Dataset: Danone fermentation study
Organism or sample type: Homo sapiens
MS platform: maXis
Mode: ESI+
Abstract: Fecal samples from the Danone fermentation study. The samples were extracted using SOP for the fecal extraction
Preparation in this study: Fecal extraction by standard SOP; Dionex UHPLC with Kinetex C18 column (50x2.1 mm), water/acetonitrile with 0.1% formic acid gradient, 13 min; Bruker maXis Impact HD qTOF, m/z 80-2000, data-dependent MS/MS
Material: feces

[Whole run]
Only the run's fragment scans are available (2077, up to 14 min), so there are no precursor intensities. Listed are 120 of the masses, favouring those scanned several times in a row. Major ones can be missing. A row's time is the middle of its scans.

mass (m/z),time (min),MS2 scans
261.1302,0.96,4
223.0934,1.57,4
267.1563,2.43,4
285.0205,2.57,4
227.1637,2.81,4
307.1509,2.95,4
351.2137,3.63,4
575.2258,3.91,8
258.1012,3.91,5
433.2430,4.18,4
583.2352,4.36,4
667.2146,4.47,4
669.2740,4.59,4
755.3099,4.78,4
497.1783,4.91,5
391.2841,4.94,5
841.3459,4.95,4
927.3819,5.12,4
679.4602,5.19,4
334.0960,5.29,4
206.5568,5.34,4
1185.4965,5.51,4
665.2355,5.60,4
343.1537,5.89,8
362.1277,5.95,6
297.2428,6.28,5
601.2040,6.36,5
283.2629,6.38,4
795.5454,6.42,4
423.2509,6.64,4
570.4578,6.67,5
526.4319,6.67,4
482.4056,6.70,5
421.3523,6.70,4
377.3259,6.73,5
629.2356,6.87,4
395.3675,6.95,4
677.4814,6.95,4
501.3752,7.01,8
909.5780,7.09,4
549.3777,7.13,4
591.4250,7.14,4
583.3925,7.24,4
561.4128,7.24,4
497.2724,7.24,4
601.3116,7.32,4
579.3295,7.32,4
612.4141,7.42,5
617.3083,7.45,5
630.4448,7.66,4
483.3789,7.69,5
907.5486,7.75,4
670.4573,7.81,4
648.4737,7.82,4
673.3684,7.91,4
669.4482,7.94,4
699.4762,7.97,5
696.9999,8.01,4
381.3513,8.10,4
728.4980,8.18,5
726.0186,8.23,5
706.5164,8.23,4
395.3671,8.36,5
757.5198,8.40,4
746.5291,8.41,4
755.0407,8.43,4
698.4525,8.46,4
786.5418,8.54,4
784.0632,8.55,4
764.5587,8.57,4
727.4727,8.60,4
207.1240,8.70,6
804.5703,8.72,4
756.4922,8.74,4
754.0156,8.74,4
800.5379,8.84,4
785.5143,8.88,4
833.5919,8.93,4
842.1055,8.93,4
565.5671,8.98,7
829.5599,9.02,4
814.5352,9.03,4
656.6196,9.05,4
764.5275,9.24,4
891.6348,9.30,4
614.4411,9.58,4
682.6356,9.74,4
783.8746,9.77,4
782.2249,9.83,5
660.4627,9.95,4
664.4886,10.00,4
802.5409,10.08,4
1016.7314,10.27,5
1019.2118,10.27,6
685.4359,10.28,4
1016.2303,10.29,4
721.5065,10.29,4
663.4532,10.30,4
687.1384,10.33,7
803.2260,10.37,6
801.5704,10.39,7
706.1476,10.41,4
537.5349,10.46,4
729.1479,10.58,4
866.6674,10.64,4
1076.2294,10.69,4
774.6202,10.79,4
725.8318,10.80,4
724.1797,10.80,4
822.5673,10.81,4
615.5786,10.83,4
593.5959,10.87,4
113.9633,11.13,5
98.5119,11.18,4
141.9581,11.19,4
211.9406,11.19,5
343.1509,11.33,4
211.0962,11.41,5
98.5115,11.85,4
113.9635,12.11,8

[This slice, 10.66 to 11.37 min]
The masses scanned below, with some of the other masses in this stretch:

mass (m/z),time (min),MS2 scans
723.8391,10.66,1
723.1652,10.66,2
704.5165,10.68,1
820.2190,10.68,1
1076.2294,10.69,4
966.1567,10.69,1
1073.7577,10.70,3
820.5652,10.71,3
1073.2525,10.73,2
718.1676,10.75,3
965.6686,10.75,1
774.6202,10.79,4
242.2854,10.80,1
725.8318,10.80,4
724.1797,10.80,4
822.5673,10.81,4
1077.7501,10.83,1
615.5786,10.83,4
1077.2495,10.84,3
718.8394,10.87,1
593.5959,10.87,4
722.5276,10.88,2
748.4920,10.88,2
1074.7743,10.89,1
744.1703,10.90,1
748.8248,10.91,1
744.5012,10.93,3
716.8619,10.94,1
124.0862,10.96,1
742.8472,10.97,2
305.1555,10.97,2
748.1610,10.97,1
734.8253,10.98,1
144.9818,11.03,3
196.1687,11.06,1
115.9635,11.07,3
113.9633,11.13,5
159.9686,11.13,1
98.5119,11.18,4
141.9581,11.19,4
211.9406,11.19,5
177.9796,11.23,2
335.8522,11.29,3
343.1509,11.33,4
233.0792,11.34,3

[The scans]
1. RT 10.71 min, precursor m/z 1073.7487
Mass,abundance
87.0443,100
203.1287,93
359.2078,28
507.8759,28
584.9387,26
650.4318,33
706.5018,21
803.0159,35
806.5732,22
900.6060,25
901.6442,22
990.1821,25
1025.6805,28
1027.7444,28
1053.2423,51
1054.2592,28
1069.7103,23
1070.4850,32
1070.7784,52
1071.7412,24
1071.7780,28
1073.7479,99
Precursor loses CH2O2 to 1027.7444. Small ions: 87.0443 C4H7O2+.

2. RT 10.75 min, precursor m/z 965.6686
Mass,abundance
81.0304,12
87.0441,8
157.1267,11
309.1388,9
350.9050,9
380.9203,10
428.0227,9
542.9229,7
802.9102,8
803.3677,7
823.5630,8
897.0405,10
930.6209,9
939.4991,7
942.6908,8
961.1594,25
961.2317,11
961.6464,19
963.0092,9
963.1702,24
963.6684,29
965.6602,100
Small ions: 87.0441 C4H7O2+.

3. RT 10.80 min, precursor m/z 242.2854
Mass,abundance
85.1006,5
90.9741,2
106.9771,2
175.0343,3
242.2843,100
Best ion formula, uncertain: C16H36N+.

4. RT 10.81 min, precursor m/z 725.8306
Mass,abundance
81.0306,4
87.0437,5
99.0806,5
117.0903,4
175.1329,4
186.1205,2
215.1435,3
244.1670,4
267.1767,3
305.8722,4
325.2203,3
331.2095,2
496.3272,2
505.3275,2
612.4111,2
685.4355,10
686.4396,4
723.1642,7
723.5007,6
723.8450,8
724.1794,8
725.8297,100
Small ions: 99.0806 C6H11O+, 87.0437 C4H7O2+.

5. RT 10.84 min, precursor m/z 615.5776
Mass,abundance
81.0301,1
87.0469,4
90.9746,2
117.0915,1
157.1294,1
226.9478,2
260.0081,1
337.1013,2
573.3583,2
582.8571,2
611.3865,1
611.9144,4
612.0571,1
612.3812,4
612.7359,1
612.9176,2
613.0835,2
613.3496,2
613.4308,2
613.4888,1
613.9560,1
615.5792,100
Best ion formula, uncertain: C38H76N2NaO2+. Another ion of the same compound would help confirm this.

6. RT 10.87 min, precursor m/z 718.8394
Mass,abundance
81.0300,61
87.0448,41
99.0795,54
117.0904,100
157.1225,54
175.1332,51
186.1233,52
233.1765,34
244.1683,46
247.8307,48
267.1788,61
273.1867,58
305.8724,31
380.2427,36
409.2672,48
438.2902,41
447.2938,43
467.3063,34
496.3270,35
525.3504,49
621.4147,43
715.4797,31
Small ions: 157.1225 C9H17O2+, 87.0448 C4H7O2+.

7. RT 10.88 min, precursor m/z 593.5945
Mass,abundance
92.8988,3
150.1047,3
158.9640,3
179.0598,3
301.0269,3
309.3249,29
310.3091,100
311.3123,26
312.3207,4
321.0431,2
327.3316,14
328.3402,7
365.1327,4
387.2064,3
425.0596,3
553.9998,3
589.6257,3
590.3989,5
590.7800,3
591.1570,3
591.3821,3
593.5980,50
[M+H]+ of C38H76N2O2; a weak lead is CCCCCCCCCCCCCCCCCC(=O)NCCNC(=O)CCCCCCCCCCCCCCCCC or something close to it. This scan alone may not settle the call.
Assigned peaks:
593.5980 C38H77N2O2+ (precursor)
310.3091 C20H40NO+
309.3249 C20H41N2+

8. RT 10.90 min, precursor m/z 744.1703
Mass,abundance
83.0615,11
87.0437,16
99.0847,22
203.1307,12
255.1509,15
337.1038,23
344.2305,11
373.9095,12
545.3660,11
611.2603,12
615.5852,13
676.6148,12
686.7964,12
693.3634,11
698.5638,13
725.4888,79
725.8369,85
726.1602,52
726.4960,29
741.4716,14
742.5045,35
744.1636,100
Precursor loses H2O to 726.1602. Small ions: 87.0437 C4H7O2+.

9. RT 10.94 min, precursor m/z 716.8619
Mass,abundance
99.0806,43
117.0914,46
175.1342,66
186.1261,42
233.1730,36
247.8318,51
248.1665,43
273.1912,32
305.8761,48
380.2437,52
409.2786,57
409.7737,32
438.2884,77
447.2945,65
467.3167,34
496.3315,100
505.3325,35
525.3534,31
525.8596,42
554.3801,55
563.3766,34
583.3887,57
Small ions: 117.0914 C6H13O2+, 99.0806 C6H11O+.

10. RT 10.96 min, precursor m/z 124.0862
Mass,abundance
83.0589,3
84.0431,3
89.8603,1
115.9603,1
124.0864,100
The ion is C6H10N3+. This scan alone may not settle the call.

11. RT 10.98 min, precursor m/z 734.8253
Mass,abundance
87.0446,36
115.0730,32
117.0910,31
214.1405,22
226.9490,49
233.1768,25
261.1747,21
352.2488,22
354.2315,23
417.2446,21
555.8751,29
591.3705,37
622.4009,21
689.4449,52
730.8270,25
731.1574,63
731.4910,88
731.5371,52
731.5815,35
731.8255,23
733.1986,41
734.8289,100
Small ions: 117.0910 C6H13O2+, 87.0446 C4H7O2+.

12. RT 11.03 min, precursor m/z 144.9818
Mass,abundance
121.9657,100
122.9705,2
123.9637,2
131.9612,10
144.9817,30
Reads as inorganic or metal-containing ion.

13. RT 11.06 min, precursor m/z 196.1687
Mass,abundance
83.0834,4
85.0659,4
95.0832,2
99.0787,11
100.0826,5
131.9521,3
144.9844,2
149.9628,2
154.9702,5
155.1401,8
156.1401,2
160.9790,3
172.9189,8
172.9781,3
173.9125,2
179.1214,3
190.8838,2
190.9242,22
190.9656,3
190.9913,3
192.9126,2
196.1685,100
The ion is C12H22NO+. This scan alone may not settle the call.

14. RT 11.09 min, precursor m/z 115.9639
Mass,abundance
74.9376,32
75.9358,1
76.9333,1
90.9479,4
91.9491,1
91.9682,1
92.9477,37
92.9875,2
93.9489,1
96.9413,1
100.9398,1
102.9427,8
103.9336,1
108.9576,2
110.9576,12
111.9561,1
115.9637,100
Reads as inorganic or metal-containing ion.

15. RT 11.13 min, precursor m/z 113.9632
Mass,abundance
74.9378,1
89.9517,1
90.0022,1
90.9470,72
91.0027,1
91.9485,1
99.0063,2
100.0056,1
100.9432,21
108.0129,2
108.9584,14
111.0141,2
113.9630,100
Reads as inorganic or metal-containing ion.

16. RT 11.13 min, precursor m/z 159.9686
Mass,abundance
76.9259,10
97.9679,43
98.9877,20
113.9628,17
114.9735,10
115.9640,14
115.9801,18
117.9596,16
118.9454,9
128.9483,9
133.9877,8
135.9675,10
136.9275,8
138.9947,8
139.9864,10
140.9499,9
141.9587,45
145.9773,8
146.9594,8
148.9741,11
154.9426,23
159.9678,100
Reads as inorganic or metal-containing ion.

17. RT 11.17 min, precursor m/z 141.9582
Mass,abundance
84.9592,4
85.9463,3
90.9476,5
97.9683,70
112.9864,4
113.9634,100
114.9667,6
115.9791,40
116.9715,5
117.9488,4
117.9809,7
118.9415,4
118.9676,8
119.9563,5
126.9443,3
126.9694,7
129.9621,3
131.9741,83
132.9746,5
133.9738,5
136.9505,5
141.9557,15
Reads as inorganic or metal-containing ion.

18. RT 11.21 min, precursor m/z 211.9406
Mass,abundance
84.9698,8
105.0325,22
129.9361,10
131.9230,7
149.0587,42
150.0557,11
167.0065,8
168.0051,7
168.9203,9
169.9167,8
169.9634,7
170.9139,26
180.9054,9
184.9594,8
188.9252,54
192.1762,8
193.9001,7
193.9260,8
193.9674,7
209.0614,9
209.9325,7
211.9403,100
Reads as inorganic or metal-containing ion.

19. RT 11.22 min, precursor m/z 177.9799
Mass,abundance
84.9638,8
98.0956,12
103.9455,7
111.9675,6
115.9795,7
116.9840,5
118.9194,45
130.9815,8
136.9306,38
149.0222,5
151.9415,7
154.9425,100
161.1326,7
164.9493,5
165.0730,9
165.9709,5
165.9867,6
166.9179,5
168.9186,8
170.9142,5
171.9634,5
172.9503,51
Reads as inorganic or metal-containing ion.

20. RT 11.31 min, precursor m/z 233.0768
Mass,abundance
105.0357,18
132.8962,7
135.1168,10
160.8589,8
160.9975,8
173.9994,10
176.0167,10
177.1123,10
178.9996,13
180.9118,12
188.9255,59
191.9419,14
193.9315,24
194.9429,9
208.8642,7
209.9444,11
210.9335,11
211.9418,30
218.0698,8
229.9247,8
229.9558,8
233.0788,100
Best ion formula, uncertain: C11H14NaO4+. Another ion of the same compound would help confirm this. Some main peaks are unassigned, so the spectrum may be mixed.

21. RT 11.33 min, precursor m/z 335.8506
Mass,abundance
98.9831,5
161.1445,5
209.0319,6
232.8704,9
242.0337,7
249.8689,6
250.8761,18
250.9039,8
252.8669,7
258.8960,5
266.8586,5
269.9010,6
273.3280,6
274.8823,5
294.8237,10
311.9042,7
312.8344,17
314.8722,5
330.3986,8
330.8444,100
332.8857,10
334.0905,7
Reads as inorganic or metal-containing ion.

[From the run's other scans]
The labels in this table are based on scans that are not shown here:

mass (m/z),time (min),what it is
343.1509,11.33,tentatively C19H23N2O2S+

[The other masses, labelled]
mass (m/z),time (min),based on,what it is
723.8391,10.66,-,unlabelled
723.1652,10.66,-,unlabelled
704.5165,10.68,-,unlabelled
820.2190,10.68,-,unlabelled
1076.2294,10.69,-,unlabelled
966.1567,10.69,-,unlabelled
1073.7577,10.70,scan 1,unlabelled
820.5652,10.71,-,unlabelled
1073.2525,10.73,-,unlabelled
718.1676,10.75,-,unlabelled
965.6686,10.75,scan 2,unlabelled
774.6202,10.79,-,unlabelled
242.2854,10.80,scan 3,tentatively C16H36N+
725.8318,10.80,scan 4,unlabelled
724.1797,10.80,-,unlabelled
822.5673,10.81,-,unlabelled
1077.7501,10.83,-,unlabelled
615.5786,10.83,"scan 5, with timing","probably [M+Na]+ of the molecule that gives 593.5959 (C38H76N2O2), usually a lab contaminant"
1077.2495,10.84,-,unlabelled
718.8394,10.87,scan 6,unlabelled
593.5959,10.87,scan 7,"tentatively CCCCCCCCCCCCCCCCCC(=O)NCCNC(=O)CCCCCCCCCCCCCCCCC or an isomer, C38H76N2O2 [M+H]+, usually a lab contaminant"
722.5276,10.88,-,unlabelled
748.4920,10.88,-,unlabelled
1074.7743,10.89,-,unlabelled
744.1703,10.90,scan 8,unlabelled
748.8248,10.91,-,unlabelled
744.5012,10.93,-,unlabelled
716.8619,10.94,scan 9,unlabelled
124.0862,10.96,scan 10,probably C6H10N3+
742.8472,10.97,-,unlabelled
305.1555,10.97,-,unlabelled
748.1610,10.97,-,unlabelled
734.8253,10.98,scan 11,unlabelled
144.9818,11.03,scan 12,probably an inorganic or metal-containing ion
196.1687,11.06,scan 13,probably C12H22NO+
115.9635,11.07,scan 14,probably an inorganic or metal-containing ion
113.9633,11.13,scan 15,probably an inorganic or metal-containing ion
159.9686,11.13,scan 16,probably an inorganic or metal-containing ion
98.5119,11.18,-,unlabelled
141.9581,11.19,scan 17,probably an inorganic or metal-containing ion
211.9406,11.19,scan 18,probably an inorganic or metal-containing ion
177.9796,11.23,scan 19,probably an inorganic or metal-containing ion
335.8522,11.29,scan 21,probably an inorganic or metal-containing ion
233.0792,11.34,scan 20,tentatively C11H14NaO4+ (the spectrum may be mixed)

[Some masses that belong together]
- At 10.87 min, 2 masses probably come from one molecule, tentatively CCCCCCCCCCCCCCCCCC(=O)NCCNC(=O)CCCCCCCCCCCCCCCCC or an isomer (C38H76N2O2), usually a lab contaminant: 593.5959 [M+H]+ and 615.5786 [M+Na]+.